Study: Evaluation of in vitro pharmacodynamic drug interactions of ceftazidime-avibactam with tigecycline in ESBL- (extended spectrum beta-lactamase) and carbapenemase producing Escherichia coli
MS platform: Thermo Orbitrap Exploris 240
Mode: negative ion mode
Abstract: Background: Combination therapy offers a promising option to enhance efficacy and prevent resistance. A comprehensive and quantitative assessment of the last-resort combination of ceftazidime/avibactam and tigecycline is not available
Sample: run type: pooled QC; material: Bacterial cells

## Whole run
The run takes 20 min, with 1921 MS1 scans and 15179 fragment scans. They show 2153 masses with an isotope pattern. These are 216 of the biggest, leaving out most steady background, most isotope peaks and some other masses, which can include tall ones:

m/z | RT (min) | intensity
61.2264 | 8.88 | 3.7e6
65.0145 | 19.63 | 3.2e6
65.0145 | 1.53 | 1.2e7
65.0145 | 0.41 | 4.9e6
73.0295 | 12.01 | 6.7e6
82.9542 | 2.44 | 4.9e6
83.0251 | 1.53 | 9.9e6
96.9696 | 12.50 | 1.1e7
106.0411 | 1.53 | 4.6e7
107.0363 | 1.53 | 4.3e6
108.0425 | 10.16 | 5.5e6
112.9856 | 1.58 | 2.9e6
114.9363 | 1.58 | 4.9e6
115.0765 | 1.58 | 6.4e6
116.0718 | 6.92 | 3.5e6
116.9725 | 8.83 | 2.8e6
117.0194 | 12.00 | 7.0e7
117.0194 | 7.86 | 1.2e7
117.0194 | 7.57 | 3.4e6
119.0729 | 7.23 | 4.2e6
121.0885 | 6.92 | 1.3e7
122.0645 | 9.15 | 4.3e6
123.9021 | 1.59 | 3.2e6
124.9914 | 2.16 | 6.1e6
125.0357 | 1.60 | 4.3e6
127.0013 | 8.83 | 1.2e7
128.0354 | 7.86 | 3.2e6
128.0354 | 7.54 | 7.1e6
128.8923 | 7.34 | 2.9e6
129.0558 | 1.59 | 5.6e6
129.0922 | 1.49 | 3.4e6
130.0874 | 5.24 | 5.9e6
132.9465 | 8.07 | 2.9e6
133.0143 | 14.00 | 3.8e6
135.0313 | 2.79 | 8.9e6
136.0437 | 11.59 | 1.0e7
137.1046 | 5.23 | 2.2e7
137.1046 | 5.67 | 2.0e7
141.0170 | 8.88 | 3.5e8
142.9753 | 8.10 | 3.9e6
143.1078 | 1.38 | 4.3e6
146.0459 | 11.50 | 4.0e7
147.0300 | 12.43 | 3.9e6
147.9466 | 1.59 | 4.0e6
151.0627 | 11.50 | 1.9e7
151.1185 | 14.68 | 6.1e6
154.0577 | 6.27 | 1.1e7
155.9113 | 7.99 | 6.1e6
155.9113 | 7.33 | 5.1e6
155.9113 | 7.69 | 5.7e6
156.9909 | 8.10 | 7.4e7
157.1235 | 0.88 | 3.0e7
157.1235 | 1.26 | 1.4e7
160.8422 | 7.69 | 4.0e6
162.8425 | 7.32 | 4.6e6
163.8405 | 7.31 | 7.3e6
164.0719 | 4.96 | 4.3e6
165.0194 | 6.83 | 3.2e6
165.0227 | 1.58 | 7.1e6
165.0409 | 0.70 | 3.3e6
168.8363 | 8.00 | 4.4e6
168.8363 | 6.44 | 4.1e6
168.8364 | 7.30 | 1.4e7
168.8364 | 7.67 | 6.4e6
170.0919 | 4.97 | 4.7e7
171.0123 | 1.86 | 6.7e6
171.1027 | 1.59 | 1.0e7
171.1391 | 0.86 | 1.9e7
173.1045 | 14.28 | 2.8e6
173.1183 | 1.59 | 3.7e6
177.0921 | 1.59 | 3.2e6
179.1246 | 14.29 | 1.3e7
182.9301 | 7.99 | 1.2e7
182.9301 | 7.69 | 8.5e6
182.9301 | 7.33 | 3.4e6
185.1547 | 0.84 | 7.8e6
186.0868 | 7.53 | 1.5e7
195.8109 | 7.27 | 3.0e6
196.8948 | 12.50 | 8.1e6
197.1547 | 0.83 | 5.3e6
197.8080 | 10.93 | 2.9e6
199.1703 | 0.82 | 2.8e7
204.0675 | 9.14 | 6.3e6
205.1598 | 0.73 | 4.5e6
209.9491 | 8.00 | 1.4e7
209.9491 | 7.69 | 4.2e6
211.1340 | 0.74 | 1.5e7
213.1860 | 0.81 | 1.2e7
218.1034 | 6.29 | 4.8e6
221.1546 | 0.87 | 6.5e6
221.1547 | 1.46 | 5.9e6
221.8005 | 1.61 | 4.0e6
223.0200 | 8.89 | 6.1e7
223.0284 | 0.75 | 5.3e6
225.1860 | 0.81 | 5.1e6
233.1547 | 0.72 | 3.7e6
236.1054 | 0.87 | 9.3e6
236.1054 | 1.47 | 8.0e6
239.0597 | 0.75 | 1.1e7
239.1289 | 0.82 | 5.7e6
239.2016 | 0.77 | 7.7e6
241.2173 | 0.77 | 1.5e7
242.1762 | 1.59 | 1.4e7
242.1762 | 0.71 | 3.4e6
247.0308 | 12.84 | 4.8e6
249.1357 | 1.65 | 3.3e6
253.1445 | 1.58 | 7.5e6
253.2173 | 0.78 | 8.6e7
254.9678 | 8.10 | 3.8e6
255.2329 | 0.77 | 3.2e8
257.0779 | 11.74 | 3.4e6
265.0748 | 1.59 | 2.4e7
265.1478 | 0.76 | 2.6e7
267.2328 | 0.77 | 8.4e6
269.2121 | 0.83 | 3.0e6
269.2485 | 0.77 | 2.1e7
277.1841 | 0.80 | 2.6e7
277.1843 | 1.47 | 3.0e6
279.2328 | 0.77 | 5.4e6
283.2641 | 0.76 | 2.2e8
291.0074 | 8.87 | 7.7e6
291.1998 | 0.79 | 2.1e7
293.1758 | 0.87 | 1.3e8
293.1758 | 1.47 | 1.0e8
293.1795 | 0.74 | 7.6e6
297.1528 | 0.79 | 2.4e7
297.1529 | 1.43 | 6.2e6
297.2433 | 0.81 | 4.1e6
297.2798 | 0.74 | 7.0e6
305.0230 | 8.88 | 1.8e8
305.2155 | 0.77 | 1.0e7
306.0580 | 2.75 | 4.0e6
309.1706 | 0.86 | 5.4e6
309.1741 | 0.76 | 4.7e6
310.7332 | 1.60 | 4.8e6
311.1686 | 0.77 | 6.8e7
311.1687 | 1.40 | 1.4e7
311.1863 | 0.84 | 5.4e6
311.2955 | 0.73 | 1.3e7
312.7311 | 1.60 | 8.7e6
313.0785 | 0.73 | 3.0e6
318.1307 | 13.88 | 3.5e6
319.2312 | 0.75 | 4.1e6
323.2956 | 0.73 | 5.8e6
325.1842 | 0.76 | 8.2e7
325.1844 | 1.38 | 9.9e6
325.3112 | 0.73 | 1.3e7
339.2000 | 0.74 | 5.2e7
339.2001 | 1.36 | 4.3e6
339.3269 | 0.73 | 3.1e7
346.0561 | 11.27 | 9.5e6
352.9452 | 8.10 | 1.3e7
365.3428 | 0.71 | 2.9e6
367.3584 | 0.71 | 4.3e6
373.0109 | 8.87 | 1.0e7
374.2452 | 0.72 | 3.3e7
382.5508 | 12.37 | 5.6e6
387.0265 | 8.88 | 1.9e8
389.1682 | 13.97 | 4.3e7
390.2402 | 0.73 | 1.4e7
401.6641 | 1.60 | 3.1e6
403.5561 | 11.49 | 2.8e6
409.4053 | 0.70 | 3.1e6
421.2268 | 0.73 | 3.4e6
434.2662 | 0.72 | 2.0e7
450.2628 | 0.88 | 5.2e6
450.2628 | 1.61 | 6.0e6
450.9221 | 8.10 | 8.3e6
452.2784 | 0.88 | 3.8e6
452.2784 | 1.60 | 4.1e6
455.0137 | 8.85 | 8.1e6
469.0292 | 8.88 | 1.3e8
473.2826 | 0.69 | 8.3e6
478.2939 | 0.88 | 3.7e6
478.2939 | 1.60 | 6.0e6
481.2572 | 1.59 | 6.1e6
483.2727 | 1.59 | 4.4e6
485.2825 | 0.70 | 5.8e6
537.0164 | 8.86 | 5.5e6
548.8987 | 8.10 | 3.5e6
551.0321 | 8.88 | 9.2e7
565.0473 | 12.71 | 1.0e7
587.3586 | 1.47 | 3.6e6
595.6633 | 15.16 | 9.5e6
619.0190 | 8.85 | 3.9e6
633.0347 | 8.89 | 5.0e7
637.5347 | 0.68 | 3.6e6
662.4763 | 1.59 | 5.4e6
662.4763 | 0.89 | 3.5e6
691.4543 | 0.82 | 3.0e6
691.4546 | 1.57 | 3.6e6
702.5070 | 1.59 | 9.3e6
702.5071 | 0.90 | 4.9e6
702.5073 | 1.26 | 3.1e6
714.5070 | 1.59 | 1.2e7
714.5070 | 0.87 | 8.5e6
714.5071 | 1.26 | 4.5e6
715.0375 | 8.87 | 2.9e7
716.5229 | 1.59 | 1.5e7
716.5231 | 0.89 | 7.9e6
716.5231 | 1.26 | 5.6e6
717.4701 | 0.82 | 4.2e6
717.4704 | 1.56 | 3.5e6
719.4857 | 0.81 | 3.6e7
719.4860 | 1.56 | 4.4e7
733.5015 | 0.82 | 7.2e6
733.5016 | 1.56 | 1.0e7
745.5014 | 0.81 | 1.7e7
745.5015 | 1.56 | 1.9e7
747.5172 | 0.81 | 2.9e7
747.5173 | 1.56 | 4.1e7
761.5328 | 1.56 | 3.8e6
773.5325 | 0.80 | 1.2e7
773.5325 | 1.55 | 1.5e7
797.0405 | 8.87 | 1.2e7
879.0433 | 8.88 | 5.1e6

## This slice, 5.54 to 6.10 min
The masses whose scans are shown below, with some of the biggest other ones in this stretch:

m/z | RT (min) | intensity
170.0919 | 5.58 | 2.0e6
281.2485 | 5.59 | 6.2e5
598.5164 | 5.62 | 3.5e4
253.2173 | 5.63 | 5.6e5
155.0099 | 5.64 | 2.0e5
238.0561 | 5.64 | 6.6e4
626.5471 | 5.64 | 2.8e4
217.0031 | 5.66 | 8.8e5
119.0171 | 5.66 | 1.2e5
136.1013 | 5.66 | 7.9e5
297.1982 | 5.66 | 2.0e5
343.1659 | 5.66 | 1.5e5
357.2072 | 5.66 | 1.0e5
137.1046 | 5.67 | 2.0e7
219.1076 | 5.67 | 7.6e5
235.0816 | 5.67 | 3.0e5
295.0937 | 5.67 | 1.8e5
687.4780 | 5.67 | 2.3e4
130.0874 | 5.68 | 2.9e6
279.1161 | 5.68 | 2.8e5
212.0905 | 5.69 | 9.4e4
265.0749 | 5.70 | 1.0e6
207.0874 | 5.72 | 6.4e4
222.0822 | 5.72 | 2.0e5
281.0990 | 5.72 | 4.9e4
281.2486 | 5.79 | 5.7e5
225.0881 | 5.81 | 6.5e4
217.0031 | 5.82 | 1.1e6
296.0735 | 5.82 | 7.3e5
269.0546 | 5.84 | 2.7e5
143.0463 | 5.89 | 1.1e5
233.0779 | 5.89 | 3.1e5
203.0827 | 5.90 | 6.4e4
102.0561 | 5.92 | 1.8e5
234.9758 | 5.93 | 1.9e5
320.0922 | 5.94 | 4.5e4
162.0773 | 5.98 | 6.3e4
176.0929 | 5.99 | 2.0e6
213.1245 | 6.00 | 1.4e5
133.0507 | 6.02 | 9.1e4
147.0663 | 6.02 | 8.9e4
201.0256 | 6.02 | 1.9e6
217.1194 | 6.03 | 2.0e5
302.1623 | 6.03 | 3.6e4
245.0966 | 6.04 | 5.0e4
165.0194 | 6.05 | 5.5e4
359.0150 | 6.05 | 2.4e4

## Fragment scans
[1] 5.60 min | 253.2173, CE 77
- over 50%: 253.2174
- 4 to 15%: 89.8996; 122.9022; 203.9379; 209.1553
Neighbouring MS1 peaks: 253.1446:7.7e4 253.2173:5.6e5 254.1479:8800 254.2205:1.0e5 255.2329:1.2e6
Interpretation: Likely formula C16H30O2 ([M-H]-, ion C16H29O2-).

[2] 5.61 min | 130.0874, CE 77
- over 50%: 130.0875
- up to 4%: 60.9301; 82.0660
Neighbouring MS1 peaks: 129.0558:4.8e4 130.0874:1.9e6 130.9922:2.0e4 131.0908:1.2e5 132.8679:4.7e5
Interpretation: Ion formula C6H12NO2-; adduct and structure open. A better scan would help confirm this. Estimated probability 0.93.
Assigned peaks: 130.0875 = C6H12NO2- precursor; 82.0660 = C5H8N- (CH4O2 lost)

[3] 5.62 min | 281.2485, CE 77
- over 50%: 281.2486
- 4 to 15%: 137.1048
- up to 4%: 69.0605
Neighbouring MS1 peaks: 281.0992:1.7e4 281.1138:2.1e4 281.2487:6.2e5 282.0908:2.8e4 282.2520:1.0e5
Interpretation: Ion formula C18H33O2-; adduct and structure open. A better scan would help confirm this.

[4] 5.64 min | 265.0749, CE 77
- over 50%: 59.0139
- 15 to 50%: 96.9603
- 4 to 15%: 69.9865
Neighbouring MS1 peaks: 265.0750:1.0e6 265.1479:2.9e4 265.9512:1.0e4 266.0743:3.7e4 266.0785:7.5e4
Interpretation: Best ion formula, uncertain: C10H17O6S-. Estimated probability 0.71.
Assigned peaks: 96.9603 = HO4S-; 59.0139 = C2H3O2-

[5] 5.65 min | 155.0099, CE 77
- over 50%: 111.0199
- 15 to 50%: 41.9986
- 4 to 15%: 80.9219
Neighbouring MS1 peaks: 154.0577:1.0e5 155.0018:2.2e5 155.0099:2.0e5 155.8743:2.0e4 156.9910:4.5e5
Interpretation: Likely formula C5H4N2O4 ([M-H]-, ion C5H3N2O4-). Estimated probability 0.98.
Ranked candidates for C5H4N2O4 [M-H]-: Orotic acid, O=C(O)c1cc(O)nc(O)n1 (0.36); 1H-pyrazole-3,5-dicarboxylic acid, O=C(O)c1cc(C(=O)O)[nH]n1 (0.06); 2,4-dihydroxypyrimidine-5-carboxylic acid, O=C(O)c1c[nH]c(=O)[nH]c1=O (0.04); other (0.54)
Assigned peaks: 111.0199 = C4H3N2O2- (CO2 lost); 41.9986 = CNO-

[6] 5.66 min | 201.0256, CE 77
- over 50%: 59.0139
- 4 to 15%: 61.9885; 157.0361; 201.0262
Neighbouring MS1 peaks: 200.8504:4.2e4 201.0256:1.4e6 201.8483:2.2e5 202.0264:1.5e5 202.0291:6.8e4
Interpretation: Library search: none. Tentative formulas, best first: C5H13O4S2- 0.11.

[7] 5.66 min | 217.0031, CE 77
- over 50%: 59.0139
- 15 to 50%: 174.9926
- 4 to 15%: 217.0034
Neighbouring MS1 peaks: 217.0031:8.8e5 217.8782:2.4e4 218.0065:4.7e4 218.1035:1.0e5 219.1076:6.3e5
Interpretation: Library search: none. Tentative formulas, best first: C4H11O6P2- 0.18. Mass differences fit C2H2O to 174.9926.

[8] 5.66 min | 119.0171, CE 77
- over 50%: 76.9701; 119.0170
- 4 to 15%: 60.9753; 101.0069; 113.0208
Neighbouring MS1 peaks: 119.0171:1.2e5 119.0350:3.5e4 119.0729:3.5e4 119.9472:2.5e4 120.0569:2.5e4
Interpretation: Best ion formula, uncertain: C4H7O2S-. Estimated probability 0.51. Class: Sulfonyls.
Assigned peaks: 119.0170 = C4H7O2S- precursor; 101.0069 = C4H5OS- (H2O lost); 76.9701 = CHO2S- (C3H6 lost); 60.9753 = CHOS- (C3H6O lost)

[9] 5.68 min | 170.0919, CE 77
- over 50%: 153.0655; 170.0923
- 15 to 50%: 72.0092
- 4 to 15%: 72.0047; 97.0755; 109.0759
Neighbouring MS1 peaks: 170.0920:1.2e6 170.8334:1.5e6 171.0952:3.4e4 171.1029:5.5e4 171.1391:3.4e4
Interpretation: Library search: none. Formula: undetermined. Mass differences fit NH3 to 153.0655.

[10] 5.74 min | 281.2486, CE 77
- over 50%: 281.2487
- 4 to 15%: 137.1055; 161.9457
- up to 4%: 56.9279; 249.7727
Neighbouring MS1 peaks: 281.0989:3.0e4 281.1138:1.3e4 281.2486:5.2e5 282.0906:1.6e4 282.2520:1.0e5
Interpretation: Ion formula C18H33O2-; adduct and structure open.

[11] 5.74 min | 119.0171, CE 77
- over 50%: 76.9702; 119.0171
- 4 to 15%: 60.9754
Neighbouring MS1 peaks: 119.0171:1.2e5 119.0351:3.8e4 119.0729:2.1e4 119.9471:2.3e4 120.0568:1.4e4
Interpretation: Best ion formula, uncertain: C4H7O2S-. Estimated probability 0.51. Class: Sulfonyls.
Assigned peaks: 119.0171 = C4H7O2S- precursor; 76.9702 = CHO2S- (C3H6 lost); 60.9754 = CHOS- (C3H6O lost)

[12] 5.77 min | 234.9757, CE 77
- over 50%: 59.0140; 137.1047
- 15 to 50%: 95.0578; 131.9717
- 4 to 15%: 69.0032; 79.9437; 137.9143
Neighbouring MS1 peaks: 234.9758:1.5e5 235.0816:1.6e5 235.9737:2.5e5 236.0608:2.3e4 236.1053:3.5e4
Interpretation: Likely inorganic or metal-containing ion. A better scan would help confirm this. Estimated probability 0.78. The spectrum may be mixed.

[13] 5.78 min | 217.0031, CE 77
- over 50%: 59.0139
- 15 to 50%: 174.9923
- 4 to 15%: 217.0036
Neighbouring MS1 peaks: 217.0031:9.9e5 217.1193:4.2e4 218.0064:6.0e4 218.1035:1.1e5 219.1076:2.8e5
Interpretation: Best ion formula, uncertain: C4H9O8S-. This ion alone may not settle the call. Estimated probability 0.58.
Assigned peaks: 217.0036 = C4H9O8S- precursor; 174.9923 = C2H7O7S- (C2H2O lost); 59.0139 = C2H3O2-

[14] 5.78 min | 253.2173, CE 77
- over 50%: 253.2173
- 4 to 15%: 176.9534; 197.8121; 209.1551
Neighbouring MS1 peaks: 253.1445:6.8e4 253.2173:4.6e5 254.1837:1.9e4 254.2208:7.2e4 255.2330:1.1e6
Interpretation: Likely formula C16H30O2 ([M-H]-, ion C16H29O2-).

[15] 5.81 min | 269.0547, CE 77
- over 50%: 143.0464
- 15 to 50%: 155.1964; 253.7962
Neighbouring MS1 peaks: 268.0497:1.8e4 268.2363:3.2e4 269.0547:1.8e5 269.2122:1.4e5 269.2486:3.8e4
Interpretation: Ion formula C8H14ClN2O6-; adduct and structure open. This ion alone may not settle the call. Estimated probability 0.94.
Assigned peaks: 143.0464 = C5H7N2O3-

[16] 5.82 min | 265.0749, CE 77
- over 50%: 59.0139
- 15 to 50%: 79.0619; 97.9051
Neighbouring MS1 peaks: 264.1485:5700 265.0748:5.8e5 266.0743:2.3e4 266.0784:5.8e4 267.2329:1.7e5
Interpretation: Likely formula C10H18O6S ([M-H]-, ion C10H17O6S-). A better scan would help confirm this. Estimated probability 0.71.
Assigned peaks: 59.0139 = C2H3O2-

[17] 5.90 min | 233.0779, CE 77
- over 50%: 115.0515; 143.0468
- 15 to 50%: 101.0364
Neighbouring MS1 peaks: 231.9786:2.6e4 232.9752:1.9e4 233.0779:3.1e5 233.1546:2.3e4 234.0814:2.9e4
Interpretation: Ion formula C8H13N2O6-; adduct and structure open. Estimated probability 0.99.
Assigned peaks: 143.0468 = C5H7N2O3- (C3H6O3 lost); 115.0515 = C4H7N2O2-; 101.0364 = C3H5N2O2-

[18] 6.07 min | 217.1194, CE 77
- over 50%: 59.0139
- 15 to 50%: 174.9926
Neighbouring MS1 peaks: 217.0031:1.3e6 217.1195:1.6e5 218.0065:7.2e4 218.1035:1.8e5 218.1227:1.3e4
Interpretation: Ion formula C9H17N2O4-; adduct and structure open. Estimated probability 0.99.
Assigned peaks: 59.0139 = C2H3O2-

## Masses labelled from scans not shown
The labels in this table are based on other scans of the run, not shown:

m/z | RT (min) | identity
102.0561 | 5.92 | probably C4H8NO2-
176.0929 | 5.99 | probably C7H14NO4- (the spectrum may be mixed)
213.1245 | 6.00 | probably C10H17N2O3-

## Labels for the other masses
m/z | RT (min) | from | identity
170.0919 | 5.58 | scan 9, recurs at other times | unlabelled (perhaps background, or a peak's tail)
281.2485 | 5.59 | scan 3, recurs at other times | probably C18H33O2- (perhaps background, or a peak's tail)
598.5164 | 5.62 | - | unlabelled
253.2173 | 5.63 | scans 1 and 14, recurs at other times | probably C16H30O2 [M-H]- (perhaps background, or a peak's tail)
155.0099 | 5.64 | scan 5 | probably C5H4N2O4 [M-H]-
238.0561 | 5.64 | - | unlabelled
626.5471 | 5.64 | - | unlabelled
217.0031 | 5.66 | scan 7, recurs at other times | unlabelled (perhaps background, or a peak's tail)
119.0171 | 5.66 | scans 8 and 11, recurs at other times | tentatively C4H7O2S- (perhaps background, or a peak's tail)
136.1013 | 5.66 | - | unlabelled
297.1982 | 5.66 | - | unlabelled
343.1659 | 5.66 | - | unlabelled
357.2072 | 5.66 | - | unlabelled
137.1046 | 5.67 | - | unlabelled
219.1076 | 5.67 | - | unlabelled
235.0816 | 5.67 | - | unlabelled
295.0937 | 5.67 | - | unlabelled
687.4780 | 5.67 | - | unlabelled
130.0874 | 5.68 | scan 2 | probably C6H12NO2-
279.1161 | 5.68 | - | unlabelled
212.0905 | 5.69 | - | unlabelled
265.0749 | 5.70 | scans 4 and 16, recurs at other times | probably C10H18O6S [M-H]- (perhaps background, or a peak's tail)
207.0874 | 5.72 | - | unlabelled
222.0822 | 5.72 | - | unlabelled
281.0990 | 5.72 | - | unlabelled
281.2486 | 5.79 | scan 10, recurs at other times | probably C18H33O2- (perhaps background, or a peak's tail)
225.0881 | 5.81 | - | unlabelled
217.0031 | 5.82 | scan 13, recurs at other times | tentatively C4H9O8S- (perhaps background, or a peak's tail)
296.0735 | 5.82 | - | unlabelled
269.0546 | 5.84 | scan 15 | probably C8H14ClN2O6-
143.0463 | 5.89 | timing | probably an in-source fragment of the molecule that gives 233.0779 (C8H13N2O6-)
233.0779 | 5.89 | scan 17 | C8H13N2O6-
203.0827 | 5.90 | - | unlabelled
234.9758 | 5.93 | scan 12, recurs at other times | probably an inorganic or metal-containing ion (perhaps background, or a peak's tail)
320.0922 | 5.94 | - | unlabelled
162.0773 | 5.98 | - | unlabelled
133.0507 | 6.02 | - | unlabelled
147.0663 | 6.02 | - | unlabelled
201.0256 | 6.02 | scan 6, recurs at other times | unlabelled (perhaps background, or a peak's tail)
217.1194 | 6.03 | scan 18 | C9H17N2O4-
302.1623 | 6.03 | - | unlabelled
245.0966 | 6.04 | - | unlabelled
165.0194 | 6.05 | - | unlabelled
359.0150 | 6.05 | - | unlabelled